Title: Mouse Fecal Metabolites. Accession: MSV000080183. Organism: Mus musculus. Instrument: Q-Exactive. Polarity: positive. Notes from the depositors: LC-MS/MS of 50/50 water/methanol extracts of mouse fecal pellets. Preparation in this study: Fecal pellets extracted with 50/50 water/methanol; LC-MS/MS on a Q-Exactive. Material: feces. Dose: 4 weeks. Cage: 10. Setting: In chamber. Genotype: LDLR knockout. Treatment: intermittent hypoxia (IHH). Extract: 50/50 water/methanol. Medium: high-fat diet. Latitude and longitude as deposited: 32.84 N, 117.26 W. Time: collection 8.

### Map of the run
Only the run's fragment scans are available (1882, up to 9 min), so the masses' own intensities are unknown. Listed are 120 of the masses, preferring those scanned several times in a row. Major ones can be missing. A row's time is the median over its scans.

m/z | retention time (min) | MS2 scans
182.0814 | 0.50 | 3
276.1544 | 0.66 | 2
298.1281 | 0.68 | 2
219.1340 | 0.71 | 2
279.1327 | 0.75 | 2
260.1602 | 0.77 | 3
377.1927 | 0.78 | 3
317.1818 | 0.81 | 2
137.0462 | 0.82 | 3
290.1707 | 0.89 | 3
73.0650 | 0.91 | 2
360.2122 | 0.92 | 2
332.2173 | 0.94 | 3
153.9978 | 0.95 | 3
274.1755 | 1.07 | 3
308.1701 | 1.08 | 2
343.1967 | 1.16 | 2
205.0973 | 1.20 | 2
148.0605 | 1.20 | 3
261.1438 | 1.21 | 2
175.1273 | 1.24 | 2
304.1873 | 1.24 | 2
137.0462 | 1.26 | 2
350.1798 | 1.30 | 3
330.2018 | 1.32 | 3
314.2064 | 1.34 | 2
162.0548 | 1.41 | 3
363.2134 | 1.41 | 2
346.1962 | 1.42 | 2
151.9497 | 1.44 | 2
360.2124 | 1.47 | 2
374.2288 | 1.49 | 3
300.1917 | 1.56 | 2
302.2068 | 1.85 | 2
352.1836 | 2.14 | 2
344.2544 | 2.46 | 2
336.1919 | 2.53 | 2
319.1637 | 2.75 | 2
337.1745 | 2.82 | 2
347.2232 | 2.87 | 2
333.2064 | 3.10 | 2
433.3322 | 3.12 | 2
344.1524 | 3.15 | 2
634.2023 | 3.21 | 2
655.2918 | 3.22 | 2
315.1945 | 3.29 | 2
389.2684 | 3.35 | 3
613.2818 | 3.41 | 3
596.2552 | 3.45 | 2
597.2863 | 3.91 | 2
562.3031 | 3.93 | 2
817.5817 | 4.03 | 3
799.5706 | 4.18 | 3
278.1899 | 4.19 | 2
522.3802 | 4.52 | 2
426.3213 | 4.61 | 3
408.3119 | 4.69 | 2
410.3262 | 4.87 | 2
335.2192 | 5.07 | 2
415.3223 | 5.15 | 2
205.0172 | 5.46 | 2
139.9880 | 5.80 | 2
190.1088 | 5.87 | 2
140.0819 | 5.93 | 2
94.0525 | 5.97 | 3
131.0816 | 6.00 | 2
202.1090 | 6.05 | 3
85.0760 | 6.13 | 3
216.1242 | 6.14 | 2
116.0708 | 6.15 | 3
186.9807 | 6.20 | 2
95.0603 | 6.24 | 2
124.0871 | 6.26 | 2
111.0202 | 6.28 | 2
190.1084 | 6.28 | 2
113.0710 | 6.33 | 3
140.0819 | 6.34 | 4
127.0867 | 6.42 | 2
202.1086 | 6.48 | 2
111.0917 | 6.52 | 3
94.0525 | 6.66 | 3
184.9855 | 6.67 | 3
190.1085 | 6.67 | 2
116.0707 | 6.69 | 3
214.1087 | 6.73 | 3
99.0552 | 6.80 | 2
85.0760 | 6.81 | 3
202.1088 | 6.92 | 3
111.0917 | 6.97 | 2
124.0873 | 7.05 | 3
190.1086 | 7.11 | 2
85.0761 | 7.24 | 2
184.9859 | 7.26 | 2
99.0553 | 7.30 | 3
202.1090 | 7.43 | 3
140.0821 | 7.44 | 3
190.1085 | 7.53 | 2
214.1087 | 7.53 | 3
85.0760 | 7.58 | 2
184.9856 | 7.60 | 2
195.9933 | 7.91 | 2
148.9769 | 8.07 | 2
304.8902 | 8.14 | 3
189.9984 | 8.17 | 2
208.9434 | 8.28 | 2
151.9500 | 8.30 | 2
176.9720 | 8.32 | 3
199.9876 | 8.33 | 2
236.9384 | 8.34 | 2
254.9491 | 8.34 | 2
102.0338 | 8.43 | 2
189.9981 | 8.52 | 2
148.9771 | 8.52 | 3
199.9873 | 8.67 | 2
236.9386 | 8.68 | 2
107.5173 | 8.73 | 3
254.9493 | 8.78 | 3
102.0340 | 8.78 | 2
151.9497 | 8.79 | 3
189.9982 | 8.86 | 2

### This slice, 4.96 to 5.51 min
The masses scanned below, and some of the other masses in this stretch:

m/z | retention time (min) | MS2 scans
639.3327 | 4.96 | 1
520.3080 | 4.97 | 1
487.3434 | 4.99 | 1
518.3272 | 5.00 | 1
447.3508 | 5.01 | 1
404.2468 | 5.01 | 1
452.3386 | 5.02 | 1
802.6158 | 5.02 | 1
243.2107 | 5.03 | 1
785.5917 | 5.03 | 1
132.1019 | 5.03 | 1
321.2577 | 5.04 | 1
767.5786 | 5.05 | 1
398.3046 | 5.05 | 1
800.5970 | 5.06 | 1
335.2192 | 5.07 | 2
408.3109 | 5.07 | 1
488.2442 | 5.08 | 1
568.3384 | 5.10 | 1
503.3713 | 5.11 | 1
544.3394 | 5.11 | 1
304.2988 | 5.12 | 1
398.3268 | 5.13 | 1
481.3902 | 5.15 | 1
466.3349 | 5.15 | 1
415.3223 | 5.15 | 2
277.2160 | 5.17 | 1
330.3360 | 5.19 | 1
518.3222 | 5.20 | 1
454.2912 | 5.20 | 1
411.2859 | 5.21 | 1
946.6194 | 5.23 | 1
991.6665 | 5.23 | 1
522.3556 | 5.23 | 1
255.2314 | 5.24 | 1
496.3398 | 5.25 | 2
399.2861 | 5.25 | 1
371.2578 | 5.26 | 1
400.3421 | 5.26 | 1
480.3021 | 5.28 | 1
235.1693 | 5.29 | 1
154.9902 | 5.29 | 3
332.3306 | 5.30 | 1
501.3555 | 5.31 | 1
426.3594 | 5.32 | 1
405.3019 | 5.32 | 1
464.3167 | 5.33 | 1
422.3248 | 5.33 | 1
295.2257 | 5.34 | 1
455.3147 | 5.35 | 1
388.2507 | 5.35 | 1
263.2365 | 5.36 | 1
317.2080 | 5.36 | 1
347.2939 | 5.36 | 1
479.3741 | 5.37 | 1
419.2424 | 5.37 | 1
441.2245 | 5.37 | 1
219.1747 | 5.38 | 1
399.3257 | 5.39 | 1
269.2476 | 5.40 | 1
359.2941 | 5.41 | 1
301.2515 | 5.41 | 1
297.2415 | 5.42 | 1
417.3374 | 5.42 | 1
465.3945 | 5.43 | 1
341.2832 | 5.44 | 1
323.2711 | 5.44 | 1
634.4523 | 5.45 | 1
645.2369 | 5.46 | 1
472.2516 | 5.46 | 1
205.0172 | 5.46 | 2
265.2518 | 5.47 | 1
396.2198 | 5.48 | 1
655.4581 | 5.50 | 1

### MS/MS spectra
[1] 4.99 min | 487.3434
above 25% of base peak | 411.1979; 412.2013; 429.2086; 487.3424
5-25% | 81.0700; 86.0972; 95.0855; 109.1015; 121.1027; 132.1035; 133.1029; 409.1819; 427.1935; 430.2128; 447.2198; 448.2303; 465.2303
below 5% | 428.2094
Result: Tentative composition C30H47O5+. This scan alone may not settle the call. Much of the strong signal is not assigned to this ion.

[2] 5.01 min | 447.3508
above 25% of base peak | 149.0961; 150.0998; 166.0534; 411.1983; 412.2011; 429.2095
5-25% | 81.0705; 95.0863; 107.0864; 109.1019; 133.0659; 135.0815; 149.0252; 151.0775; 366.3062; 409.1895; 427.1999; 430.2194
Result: Low-mass fragments fit 135.0815 C9H11O+, 109.1019 C8H13+, 107.0864 C8H11+, 95.0863 C7H11+, 81.0705 C6H9+. Formula: undetermined. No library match.

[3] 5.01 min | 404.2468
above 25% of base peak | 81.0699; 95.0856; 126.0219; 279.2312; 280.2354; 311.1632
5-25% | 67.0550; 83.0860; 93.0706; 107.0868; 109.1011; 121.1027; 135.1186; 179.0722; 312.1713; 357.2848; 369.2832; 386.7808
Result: Tentatively the lipid FA 18:2;O amide of taurine (C20H37NO5S, [M+H]+).
Fragment ions: 279.2312: C18H31O2+; 126.0219: C2H8NO3S+; 109.1011: C8H13+; 95.0856: C7H11+; 93.0706: C7H9+; 83.0860: C6H11+; 81.0699: C6H9+; 67.0550: C5H7+

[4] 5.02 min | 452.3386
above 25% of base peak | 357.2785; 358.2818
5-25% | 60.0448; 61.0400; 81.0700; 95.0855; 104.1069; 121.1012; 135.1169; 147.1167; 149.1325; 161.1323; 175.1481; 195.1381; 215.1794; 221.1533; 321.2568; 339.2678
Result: Ion C26H46NO5+, likely [M+NH4]+ of C26H42O5; structure open. Likely class: Steroids and steroid derivatives.
Fragment ions: 357.2785: C24H37O2+; 339.2678: C24H35O+; 321.2568: C24H33+; 221.1533: C14H21O2+; 215.1794: C16H23+; 195.1381: C12H19O2+; 175.1481: C13H19+; 161.1323: C12H17+; 149.1325: C11H17+; 147.1167: C11H15+; 135.1169: C10H15+; 121.1012: C9H13+; 95.0855: C7H11+; 81.0700: C6H9+
Structure candidates for C26H42O5 [M+NH4]+, most likely first: 0.11 CC(=O)OC1CC2CC(O)CCC2(C)C2CCC3(C)C(C(C)CCC(=O)O)CCC3C12; 0.10 CC(=O)OC1CCC2(C)C(CCC3C2CC(O)C2(C)C(C(C)CCC(=O)O)CCC32)C1; 0.09 CC(=O)OC1CCC2(C)C(C1)CC(O)C1C2CCC2(C)C(C(C)CCC(=O)O)CCC12; 0.05 CC(=O)OC1CC2C(CCC3CC(O)CCC32C)C2CCC(C(C)CCC(=O)O)C12C; 0.65 not listed

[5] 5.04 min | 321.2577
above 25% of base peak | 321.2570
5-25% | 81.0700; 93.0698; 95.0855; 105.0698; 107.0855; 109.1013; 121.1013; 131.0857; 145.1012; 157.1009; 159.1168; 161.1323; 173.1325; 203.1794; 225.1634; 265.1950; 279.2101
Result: Tentative composition C24H33+.
Fragment ions: 321.2570: precursor; 279.2101: C21H27+ (C3H6 lost); 265.1950: C20H25+ (C4H8 lost); 225.1634: C17H21+ (C7H12 lost); 203.1794: C15H23+; 173.1325: C13H17+; 161.1323: C12H17+; 159.1168: C12H15+; 157.1009: C12H13+; 145.1012: C11H13+; 131.0857: C10H11+; 121.1013: C9H13+; 109.1013: C8H13+; 107.0855: C8H11+; 105.0698: C8H9+; 95.0855: C7H11+; 93.0698: C7H9+; 81.0700: C6H9+

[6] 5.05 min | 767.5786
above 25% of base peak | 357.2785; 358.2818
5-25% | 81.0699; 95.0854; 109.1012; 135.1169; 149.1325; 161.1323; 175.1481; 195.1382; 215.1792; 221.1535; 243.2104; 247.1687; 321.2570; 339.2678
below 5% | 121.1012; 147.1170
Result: Tentatively CC(CCC(=O)OC1CCC2(C)C(CCC3C2CC(O)C2(C)C(C(C)CCC(=O)O)CCC32)C1)C1CCC2C3CCC4CC(O)CCC4(C)C3CC(O)C12C or a related isomer (C48H78O7, [M+H]+). Likely class: Steroids and steroid derivatives.
Fragment ions: 357.2785: C24H37O2+; 339.2678: C24H35O+; 321.2570: C24H33+; 247.1687: C16H23O2+; 243.2104: C18H27+; 221.1535: C14H21O2+; 215.1792: C16H23+; 195.1382: C12H19O2+; 175.1481: C13H19+; 161.1323: C12H17+; 149.1325: C11H17+; 147.1170: C11H15+; 135.1169: C10H15+; 121.1012: C9H13+; 109.1012: C8H13+; 95.0854: C7H11+; 81.0699: C6H9+

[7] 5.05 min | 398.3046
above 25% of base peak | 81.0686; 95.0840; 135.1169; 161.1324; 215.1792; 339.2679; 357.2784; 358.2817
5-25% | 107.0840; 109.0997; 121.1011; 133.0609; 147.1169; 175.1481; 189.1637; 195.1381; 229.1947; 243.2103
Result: Tentative composition C26H40NO2+.
Fragment ions: 357.2784: C24H37O2+ (C2H3N lost); 339.2679: C24H35O+ (C2H5NO lost); 243.2103: C18H27+; 229.1947: C17H25+; 215.1792: C16H23+; 195.1381: C12H19O2+; 189.1637: C14H21+; 175.1481: C13H19+; 161.1324: C12H17+; 147.1169: C11H15+; 135.1169: C10H15+; 121.1011: C9H13+
Structure candidates for C26H43NO4 [M+H-2H2O]+, most likely first: 0.10 CC(=O)NC1CC2CC(O)CCC2(C)C2CCC3(C)C(C(C)CCC(=O)O)CCC3C12; 0.07 CC(=O)NC1CCC2(C)C(C1)CC(O)C1C2CCC2(C)C(C(C)CCC(=O)O)CCC12 (in silico); 0.83 not listed

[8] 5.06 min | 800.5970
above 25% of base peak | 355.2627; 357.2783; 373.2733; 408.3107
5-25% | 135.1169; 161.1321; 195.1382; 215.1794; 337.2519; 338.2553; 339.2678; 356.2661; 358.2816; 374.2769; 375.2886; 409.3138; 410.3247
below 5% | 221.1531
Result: Tentative composition C48H82NO8+. Another ion of the same compound would help confirm this.
Fragment ions: 410.3247: C24H44NO4+; 408.3107: C24H42NO4+; 375.2886: C24H39O3+; 373.2733: C24H37O3+; 357.2783: C24H37O2+; 355.2627: C24H35O2+; 339.2678: C24H35O+; 337.2519: C24H33O+; 221.1531: C14H21O2+; 215.1794: C16H23+; 195.1382: C12H19O2+; 161.1321: C12H17+; 135.1169: C10H15+

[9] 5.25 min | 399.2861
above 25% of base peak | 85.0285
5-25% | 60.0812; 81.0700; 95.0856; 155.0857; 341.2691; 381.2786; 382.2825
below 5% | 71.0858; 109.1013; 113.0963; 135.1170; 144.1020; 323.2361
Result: Tentative composition C21H39N2O5+. Another ion of the same compound would help confirm this.
Fragment ions: 341.2691: C20H37O4+ (CH2N2O lost); 155.0857: C12H11+; 109.1013: C8H13+; 95.0856: C7H11+; 85.0285: C4H5O2+; 81.0700: C6H9+; 60.0812: C3H10N+

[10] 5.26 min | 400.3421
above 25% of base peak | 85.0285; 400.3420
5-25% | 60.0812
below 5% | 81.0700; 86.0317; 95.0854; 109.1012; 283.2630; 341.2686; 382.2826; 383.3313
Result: Fragments are those of a acylcarnitine. Mass fits CAR 16:0, C23H45NO4, as [M+H]+.
Fragment ions: 400.3420: precursor; 341.2686: C20H37O4+ (C3H9N lost); 283.2630: C18H35O2+; 109.1012: C8H13+; 95.0854: C7H11+; 85.0285: C4H5O2+; 60.0812: C3H10N+

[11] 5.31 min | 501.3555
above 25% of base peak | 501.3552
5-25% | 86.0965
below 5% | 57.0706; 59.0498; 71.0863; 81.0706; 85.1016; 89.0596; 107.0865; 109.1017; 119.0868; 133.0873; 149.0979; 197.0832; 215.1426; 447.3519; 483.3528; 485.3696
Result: Low-mass fragments fit 109.1017 C8H13+, 107.0865 C8H11+, 89.0596 C4H9O2+, 86.0965 C5H12N+, 85.1016 C6H13+, 81.0706 C6H9+, 71.0863 C5H11+, 59.0498 C3H7O+, 57.0706 C4H9+. Formula: undetermined. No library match.

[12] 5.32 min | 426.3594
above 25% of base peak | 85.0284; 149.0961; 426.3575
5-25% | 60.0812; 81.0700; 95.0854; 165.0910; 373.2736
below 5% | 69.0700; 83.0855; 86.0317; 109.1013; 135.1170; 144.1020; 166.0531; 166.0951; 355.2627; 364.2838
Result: [M+H]+ of CAR 18:1, C25H47NO4 (rule-based lipid annotation).
Fragment ions: 426.3575: precursor; 364.2838: C22H38NO3+; 165.0910: C10H13O2+; 149.0961: C10H13O+; 109.1013: C8H13+; 95.0854: C7H11+; 85.0284: C4H5O2+; 81.0700: C6H9+; 60.0812: C3H10N+

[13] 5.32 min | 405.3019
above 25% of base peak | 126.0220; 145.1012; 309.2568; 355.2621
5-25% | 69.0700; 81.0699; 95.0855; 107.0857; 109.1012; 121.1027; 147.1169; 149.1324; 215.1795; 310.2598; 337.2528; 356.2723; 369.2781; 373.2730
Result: Ion formula C25H41O4+; adduct and structure open. Likely class: Steroids and steroid derivatives.
Fragment ions: 373.2730: C24H37O3+ (CH4O lost); 369.2781: C25H37O2+ (2 H2O lost); 356.2723: C24H36O2+•; 355.2621: C24H35O2+; 337.2528: C24H33O+; 309.2568: C23H33+; 215.1795: C16H23+; 149.1324: C11H17+; 147.1169: C11H15+; 145.1012: C11H13+; 109.1012: C8H13+; 107.0857: C8H11+; 95.0855: C7H11+; 81.0699: C6H9+; 69.0700: C5H9+

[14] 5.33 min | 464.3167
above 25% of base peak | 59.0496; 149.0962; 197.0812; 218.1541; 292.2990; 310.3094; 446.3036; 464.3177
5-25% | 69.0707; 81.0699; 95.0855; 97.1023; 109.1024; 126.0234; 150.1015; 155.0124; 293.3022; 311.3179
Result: Comes out with scan 12, and the two masses fit one molecule, C25H47NO4, as [M+H]+ there and [M+K]+ here. Without that clue: Likely the lipid LPE O-18:2 (C23H46NO6P, [M+H]+).
Fragment ions: 464.3177: precursor; 446.3036: C23H45NO5P+ (H2O lost); 310.3094: C20H40NO+; 292.2990: C20H38N+; 218.1541: C14H20NO+; 149.0962: C10H13O+; 97.1023: C7H13+; 95.0855: C7H11+; 81.0699: C6H9+; 69.0707: C5H9+; 59.0496: C3H7O+

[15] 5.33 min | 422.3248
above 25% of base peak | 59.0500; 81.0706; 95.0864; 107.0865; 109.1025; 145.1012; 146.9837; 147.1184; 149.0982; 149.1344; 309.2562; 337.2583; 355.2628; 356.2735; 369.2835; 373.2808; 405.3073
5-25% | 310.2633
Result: Appears at about the same time as scan 10, and together they fit one molecule, C23H45NO4, as [M+H]+ there and [M+Na]+ here. From this scan alone: [M+NH4]+ of C25H40O4; probably methyl (3alpha)-3-hydroxy-12-oxocholan-24-oate, COC(=O)CCC(C)C1CCC2C3CCC4CC(O)CCC4(C)C3CC(=O)C12C or a near isomer. Likely class: Steroids and steroid derivatives.
Fragment ions: 356.2735: C24H36O2+•; 355.2628: C24H35O2+; 310.2633: C23H34+•; 309.2562: C23H33+; 145.1012: C11H13+; 107.0865: C8H11+; 95.0864: C7H11+; 81.0706: C6H9+; 59.0500: C3H7O+
Structure candidates for C25H40O4 [M+NH4]+, most likely first: 0.34 methyl (3alpha)-3-hydroxy-12-oxocholan-24-oate, COC(=O)CCC(C)C1CCC2C3CCC4CC(O)CCC4(C)C3CC(=O)C12C; 0.09 COC1CCC2(C)C(CCC3C2CC(=O)C2(C)C(C(C)CCC(=O)O)CCC32)C1; 0.03 COC(=O)CCC(C)C1CCC2C3CCC4CCCCC4(C)C3C(O)C(=O)C12C; 0.54 not listed

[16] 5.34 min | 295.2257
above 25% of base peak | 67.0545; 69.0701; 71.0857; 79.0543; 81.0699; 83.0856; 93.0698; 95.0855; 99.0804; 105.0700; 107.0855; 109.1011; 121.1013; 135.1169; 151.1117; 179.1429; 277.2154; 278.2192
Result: Ion C18H31O3+, likely [M+H]+ of C18H30O3; structure open. Likely class: Fatty Acyls.
Fragment ions: 277.2154: C18H29O2+ (H2O lost); 179.1429: C12H19O+; 151.1117: C10H15O+; 135.1169: C10H15+; 121.1013: C9H13+; 109.1011: C8H13+; 107.0855: C8H11+; 105.0700: C8H9+; 99.0804: C6H11O+; 95.0855: C7H11+; 93.0698: C7H9+; 83.0856: C6H11+; 81.0699: C6H9+; 79.0543: C6H7+; 71.0857: C5H11+; 69.0701: C5H9+; 67.0545: C5H7+

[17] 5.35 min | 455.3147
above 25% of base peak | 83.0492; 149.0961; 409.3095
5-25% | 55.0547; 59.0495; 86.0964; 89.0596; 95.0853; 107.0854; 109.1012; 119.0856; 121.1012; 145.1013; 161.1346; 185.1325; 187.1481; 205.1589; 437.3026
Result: Precursor ion composition C29H43O4+; no structure assigned.
Fragment ions: 437.3026: C29H41O3+ (H2O lost); 409.3095: C28H41O2+ (CH2O2 lost); 205.1589: C14H21O+; 187.1481: C14H19+; 185.1325: C14H17+; 149.0961: C10H13O+; 145.1013: C11H13+; 121.1012: C9H13+; 119.0856: C9H11+; 109.1012: C8H13+; 107.0854: C8H11+; 95.0853: C7H11+; 83.0492: C5H7O+; 59.0495: C3H7O+; 55.0547: C4H7+

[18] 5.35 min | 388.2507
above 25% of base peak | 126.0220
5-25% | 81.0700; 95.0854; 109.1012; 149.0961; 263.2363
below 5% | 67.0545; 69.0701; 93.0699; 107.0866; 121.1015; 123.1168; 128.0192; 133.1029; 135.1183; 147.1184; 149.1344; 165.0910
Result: C20H37NO4S, seen as [M+H]+: FA 18:2 amide of taurine.
Fragment ions: 263.2363: C18H31O+; 126.0220: C2H8NO3S+; 123.1168: C9H15+; 121.1015: C9H13+; 109.1012: C8H13+; 107.0866: C8H11+; 95.0854: C7H11+; 93.0699: C7H9+; 81.0700: C6H9+

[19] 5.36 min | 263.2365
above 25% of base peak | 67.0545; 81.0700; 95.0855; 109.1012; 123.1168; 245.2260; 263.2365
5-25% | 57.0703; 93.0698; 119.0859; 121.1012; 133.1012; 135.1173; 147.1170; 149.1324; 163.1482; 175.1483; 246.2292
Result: Ion formula C18H31O+; adduct and structure open. Likely class: Fatty Acyls.
Fragment ions: 263.2365: precursor; 245.2260: C18H29+ (H2O lost); 175.1483: C13H19+ (C5H12O lost); 163.1482: C12H19+; 149.1324: C11H17+; 147.1170: C11H15+; 135.1173: C10H15+; 133.1012: C10H13+; 123.1168: C9H15+; 121.1012: C9H13+; 119.0859: C9H11+; 109.1012: C8H13+; 95.0855: C7H11+; 93.0698: C7H9+; 81.0700: C6H9+; 67.0545: C5H7+; 57.0703: C4H9+

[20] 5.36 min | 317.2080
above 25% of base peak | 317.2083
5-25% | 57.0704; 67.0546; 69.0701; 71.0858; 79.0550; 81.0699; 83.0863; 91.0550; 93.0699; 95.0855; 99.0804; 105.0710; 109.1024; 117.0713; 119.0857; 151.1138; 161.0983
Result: Elutes with scan 16, and the two masses fit one molecule, C18H30O3, as [M+H]+ there and [M+Na]+ here. So this ion is probably C18H30NaO3+.
Fragment ions: 317.2083: precursor; 119.0857: C9H11+; 105.0710: C8H9+; 99.0804: C6H11O+; 95.0855: C7H11+; 93.0699: C7H9+; 91.0550: C7H7+; 83.0863: C6H11+; 81.0699: C6H9+; 79.0550: C6H7+; 71.0858: C5H11+; 69.0701: C5H9+; 67.0546: C5H7+; 57.0704: C4H9+

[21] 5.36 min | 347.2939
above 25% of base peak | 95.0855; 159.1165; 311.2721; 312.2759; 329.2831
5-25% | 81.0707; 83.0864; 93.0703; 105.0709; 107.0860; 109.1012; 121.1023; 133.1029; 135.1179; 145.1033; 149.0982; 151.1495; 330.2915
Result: Tentative composition C23H39O2+.
Fragment ions: 330.2915: C23H38O+•; 329.2831: C23H37O+ (H2O lost); 311.2721: C23H35+ (2 H2O lost); 159.1165: C12H15+; 135.1179: C10H15+; 121.1023: C9H13+; 109.1012: C8H13+; 107.0860: C8H11+; 105.0709: C8H9+; 95.0855: C7H11+; 93.0703: C7H9+; 83.0864: C6H11+; 81.0707: C6H9+
Structure candidates for C23H38O2 [M+H]+, most likely first: 0.06 CCC(C)C1CCC2C3CC(=O)C4CC(O)CCC4(C)C3CCC12C (in silico); 0.04 CC(CCC=O)C1CCC2C3CCC4CC(O)CC4(C)C3CCC12C; 0.03 CCC(C)C1CCC2C(=CC=C3CC(O)C(C)C(O)C3)CCCC21C (in silico); 0.87 not listed

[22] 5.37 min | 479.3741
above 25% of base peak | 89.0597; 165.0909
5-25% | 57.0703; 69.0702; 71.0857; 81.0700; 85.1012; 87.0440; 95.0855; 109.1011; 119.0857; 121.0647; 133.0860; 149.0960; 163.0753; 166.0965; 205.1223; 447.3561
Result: Ion C29H51O5+, likely [M+H]+ of C29H50O5; structure open.
Fragment ions: 205.1223: C13H17O2+; 165.0909: C10H13O2+; 163.0753: C10H11O2+; 149.0960: C10H13O+; 121.0647: C8H9O+; 119.0857: C9H11+; 109.1011: C8H13+; 95.0855: C7H11+; 87.0440: C4H7O2+; 85.1012: C6H13+; 81.0700: C6H9+; 71.0857: C5H11+; 69.0702: C5H9+; 57.0703: C4H9+

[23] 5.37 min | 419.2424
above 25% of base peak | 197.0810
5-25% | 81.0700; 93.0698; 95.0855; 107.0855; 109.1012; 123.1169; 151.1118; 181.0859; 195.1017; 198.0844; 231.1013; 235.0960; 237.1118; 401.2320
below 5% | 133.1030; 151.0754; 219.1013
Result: Ion formula C24H35O6+; adduct and structure open.
Fragment ions: 401.2320: C24H33O5+ (H2O lost); 237.1118: C13H17O4+; 235.0960: C13H15O4+; 231.1013: C14H15O3+; 219.1013: C13H15O3+; 197.0810: C10H13O4+; 195.1017: C11H15O3+; 181.0859: C10H13O3+; 151.1118: C10H15O+; 151.0754: C9H11O2+; 123.1169: C9H15+; 109.1012: C8H13+; 107.0855: C8H11+; 95.0855: C7H11+; 93.0698: C7H9+; 81.0700: C6H9+

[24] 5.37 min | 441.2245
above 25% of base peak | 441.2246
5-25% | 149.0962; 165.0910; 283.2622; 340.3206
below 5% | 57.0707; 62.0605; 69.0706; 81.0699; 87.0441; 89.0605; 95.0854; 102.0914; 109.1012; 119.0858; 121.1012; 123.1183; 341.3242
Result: Ion C24H34NaO6+, likely [M+Na]+ of C24H34O6; structure open. Another ion of the same compound would help confirm this.
Fragment ions: 441.2246: precursor; 165.0910: C10H13O2+; 149.0962: C10H13O+; 121.1012: C9H13+; 119.0858: C9H11+; 109.1012: C8H13+; 95.0854: C7H11+; 87.0441: C4H7O2+; 81.0699: C6H9+; 69.0706: C5H9+; 57.0707: C4H9+

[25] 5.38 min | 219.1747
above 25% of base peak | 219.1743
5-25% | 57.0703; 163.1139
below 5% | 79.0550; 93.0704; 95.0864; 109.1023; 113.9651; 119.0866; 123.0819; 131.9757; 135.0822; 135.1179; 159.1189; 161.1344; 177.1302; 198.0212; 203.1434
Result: Ion C15H23O+, likely [M+H]+ of C15H22O; structure open.
Fragment ions: 219.1743: precursor; 203.1434: C14H19O+ (CH4 lost); 135.1179: C10H15+ (C5H8O lost); 119.0866: C9H11+; 109.1023: C8H13+; 95.0864: C7H11+; 93.0704: C7H9+; 79.0550: C6H7+; 57.0703: C4H9+
Structure candidates for C15H22O [M+H]+, most likely first: 0.45 3,5-Di-tert-butylbenzaldehyde, CC(C)(C)c1cc(C=O)cc(C(C)(C)C)c1; 0.55 not listed

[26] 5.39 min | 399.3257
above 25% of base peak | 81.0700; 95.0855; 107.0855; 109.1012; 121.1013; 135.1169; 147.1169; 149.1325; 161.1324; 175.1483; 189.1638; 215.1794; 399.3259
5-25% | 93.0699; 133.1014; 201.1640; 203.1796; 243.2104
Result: Ion C27H43O2+, likely [M+H-2H2O]+ of C27H46O4; structure open. Likely class: Steroids and steroid derivatives.
Fragment ions: 399.3259: precursor; 243.2104: C18H27+; 215.1794: C16H23+; 203.1796: C15H23+; 201.1640: C15H21+; 189.1638: C14H21+; 175.1483: C13H19+; 161.1324: C12H17+; 149.1325: C11H17+; 147.1169: C11H15+; 135.1169: C10H15+; 133.1014: C10H13+; 121.1013: C9H13+; 109.1012: C8H13+; 107.0855: C8H11+; 95.0855: C7H11+; 93.0699: C7H9+; 81.0700: C6H9+
Structure candidates, most likely first: 0.21 3beta,7beta-Dihydroxy-5beta-cholestan-26-oic acid, CC(CCCC(C)C1CCC2C3C(O)CC4CC(O)CCC4(C)C3CCC12C)C(=O)O as [M+H-2H2O]+; 0.20 3-hydroxy-5-cholestenoic acid, CC(CCCC(C)C1CCC2C3CC=C4CC(O)CCC4(C)C3CCC12C)C(=O)O as [M+H-H2O]+; 0.59 not listed

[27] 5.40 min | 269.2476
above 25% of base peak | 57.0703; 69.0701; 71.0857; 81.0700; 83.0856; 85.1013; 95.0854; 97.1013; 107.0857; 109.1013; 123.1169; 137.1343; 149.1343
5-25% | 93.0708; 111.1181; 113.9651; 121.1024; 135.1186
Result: Ion formula C17H33O2+; adduct and structure open.
Fragment ions: 123.1169: C9H15+; 109.1013: C8H13+; 107.0857: C8H11+; 97.1013: C7H13+; 95.0854: C7H11+; 93.0708: C7H9+; 85.1013: C6H13+; 83.0856: C6H11+; 81.0700: C6H9+; 71.0857: C5H11+; 69.0701: C5H9+; 57.0703: C4H9+

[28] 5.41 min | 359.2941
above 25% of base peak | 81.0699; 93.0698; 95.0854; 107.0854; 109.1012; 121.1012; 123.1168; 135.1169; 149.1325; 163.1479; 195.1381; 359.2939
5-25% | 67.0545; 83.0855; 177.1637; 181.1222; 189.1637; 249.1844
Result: Level 2: Lithocholic acid | C24H40O3 | [M+H-H2O]+ | CC(CCC(=O)O)C1CCC2C3CCC4CC(O)CCC4(C)C3CCC12C No standard was run, so an isomer is possible.
Fragment ions: 359.2939: precursor; 249.1844: C16H25O2+; 195.1381: C12H19O2+; 189.1637: C14H21+; 181.1222: C11H17O2+; 177.1637: C13H21+; 163.1479: C12H19+; 149.1325: C11H17+; 135.1169: C10H15+; 123.1168: C9H15+; 121.1012: C9H13+; 109.1012: C8H13+; 107.0854: C8H11+; 95.0854: C7H11+; 93.0698: C7H9+; 83.0855: C6H11+; 81.0699: C6H9+; 67.0545: C5H7+

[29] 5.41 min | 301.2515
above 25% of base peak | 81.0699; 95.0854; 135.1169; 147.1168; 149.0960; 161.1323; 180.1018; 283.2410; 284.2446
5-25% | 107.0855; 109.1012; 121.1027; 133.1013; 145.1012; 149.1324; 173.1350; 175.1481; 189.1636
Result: Precursor loses H2O to 283.2410. Formula candidates: C21H33O+, score 0.91. Assuming C21H33O+: fragment formulas: 283.2410 C21H31+, 189.1636 C14H21+, 175.1481 C13H19+, 161.1323 C12H17+, 149.1324 C11H17+, 149.0960 C10H13O+, 147.1168 C11H15+, 145.1012 C11H13+, 135.1169 C10H15+, 133.1013 C10H13+, 109.1012 C8H13+, 107.0855 C8H11+, 95.0854 C7H11+, 81.0699 C6H9+. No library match.

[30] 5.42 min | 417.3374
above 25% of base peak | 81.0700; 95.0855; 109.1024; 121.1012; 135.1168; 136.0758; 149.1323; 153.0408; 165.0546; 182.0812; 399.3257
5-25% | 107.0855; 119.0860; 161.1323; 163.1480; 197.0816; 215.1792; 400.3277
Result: Elutes with scan 26, and together they fit one molecule, C27H46O4, as [M+H-2H2O]+ there and [M+H-H2O]+ here. That would make the ion C27H45O3+.
Fragment ions: 399.3257: C27H43O2+ (H2O lost); 215.1792: C16H23+; 165.0546: C9H9O3+; 163.1480: C12H19+; 161.1323: C12H17+; 149.1323: C11H17+; 135.1168: C10H15+; 121.1012: C9H13+; 119.0860: C9H11+; 107.0855: C8H11+; 95.0855: C7H11+; 81.0700: C6H9+
Structure candidates, most likely first: 0.07 Calcitriol, C=C1C(=CC=C2CCCC3(C)C2CCC3C(C)CCCC(C)(C)O)CC(O)CC1O as [M+H]+; 0.06 3-hydroxy-5-cholestenoic acid, CC(CCCC(C)C1CCC2C3CC=C4CC(O)CCC4(C)C3CCC12C)C(=O)O as [M+H]+; 0.03 CC(CCC(O)C(C)C(=O)O)C1CCC2C3CCC4CC(O)CCC4(C)C3CCC12C as [M+H-H2O]+; 0.84 not listed

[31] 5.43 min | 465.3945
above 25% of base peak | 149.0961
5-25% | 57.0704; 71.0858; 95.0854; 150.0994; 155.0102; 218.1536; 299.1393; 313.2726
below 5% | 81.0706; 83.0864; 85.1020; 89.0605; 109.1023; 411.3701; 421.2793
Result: Formula candidates: C29H53O4+, score 0.69. If right, neutral C29H52O4, [M+H]+. Assuming C29H53O4+: peaks explained: 313.2726 C19H37O3+, 149.0961 C10H13O+, 109.1023 C8H13+, 95.0854 C7H11+, 81.0706 C6H9+, 71.0858 C5H11+, 57.0704 C4H9+. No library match.

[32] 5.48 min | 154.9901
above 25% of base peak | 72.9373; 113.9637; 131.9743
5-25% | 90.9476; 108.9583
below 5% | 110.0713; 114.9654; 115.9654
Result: Reads as inorganic or metal-containing ion.

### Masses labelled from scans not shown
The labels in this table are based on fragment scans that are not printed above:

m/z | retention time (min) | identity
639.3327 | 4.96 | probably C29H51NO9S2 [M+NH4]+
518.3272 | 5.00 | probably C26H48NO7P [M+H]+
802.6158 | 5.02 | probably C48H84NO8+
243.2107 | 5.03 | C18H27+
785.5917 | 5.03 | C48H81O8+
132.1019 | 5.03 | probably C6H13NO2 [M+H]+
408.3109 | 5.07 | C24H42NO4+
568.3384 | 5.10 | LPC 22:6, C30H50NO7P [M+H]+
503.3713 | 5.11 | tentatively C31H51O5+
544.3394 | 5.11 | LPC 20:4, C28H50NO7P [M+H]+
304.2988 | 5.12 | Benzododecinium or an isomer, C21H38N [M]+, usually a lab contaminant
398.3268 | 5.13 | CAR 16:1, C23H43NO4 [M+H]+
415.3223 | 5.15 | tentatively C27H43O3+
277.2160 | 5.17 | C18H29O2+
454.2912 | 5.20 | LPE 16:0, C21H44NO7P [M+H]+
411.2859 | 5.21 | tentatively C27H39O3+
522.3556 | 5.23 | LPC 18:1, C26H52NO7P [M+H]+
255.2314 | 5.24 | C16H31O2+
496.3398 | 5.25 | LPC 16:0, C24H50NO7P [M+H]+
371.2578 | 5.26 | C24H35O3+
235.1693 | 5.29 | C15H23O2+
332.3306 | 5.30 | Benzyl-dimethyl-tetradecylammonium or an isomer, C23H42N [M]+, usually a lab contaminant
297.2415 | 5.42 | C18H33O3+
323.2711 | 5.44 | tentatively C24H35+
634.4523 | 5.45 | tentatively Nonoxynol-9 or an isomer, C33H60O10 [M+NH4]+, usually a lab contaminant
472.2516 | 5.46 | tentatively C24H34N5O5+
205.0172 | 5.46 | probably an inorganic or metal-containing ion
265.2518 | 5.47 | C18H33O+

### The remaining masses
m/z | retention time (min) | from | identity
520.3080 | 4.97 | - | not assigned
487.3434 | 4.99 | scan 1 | tentatively C30H47O5+ (the spectrum may be mixed)
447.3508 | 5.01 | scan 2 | not assigned
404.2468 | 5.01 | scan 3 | tentatively FA 18:2;O amide of taurine, C20H37NO5S [M+H]+
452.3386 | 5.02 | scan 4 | probably C26H42O5 [M+NH4]+
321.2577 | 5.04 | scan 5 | tentatively C24H33+
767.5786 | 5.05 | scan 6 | tentatively CC(CCC(=O)OC1CCC2(C)C(CCC3C2CC(O)C2(C)C(C(C)CCC(=O)O)CCC32)C1)C1CCC2C3CCC4CC(O)CCC4(C)C3CC(O)C12C or an isomer, C48H78O7 [M+H]+
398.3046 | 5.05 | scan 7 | tentatively C26H40NO2+
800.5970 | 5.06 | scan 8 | tentatively C48H82NO8+
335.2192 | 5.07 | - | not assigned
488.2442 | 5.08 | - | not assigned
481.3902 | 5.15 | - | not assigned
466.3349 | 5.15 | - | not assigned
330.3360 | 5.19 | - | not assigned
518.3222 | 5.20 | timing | probably [M+Na]+ of the molecule that gives 496.3398 (LPC 16:0)
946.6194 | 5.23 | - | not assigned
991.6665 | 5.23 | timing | probably [2M+H]+ of the molecule that gives 496.3398 (LPC 16:0)
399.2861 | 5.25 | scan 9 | tentatively C21H39N2O5+
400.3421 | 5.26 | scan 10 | CAR 16:0, C23H45NO4 [M+H]+
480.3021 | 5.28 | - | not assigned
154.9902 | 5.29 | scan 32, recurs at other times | probably an inorganic or metal-containing ion (perhaps background, or a peak's tail)
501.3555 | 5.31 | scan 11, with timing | probably [M+Na]+ of the molecule that gives 479.3741 (C29H50O5)
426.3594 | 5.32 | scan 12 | CAR 18:1, C25H47NO4 [M+H]+
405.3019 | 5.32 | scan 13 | C25H41O4+
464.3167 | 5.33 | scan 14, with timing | likely LPE O-18:2, C23H46NO6P [M+H]+, though it may just be [M+K]+ of the molecule that gives 426.3594 (CAR 18:1)
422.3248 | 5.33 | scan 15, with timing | likely methyl (3alpha)-3-hydroxy-12-oxocholan-24-oate or an isomer, C25H40O4 [M+NH4]+, though it may just be [M+Na]+ of the molecule that gives 400.3421 (CAR 16:0)
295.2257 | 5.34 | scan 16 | probably C18H30O3 [M+H]+
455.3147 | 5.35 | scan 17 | C29H43O4+
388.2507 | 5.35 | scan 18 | putatively FA 18:2 amide of taurine, C20H37NO4S [M+H]+
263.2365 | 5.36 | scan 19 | C18H31O+
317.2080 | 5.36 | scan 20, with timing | probably [M+Na]+ of the molecule that gives 295.2257 (C18H30O3)
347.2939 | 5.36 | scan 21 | tentatively C23H39O2+
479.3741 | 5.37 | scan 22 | probably C29H50O5 [M+H]+
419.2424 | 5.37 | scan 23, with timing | probably [M+H]+ of the molecule that gives 441.2245 (C24H34O6)
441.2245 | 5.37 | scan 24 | probably C24H34O6 [M+Na]+
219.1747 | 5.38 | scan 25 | probably C15H22O [M+H]+
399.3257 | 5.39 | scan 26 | probably C27H46O4 [M+H-2H2O]+
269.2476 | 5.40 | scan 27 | C17H33O2+
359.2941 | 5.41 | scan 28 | putatively Lithocholic acid, C24H40O3 [M+H-H2O]+
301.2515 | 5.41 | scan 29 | not assigned
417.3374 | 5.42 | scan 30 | C27H45O3+
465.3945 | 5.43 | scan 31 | not assigned
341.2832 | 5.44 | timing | probably [M+H-2H2O]+ of the molecule that gives 359.2941 (putatively Lithocholic acid)
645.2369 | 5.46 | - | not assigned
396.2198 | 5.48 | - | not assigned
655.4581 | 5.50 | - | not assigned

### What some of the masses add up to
- At 5.25 min, 3 masses probably come from one molecule, LPC 16:0 (C24H50NO7P): 496.3398 [M+H]+, 518.3222 [M+Na]+ and 991.6665 [2M+H]+.
- At 5.34 min, 2 masses probably come from one molecule, C18H30O3: 295.2257 [M+H]+ and 317.2080 [M+Na]+.
- At 5.37 min, 2 masses probably come from one molecule, C29H50O5: 479.3741 [M+H]+ and 501.3555 [M+Na]+.
- At 5.37 min, 2 masses probably come from one molecule, C24H34O6: 441.2245 [M+Na]+ and 419.2424 [M+H]+.
- At 5.41 min, 2 masses probably come from one molecule, putatively Lithocholic acid (C24H40O3): 359.2941 [M+H-H2O]+ and 341.2832 [M+H-2H2O]+.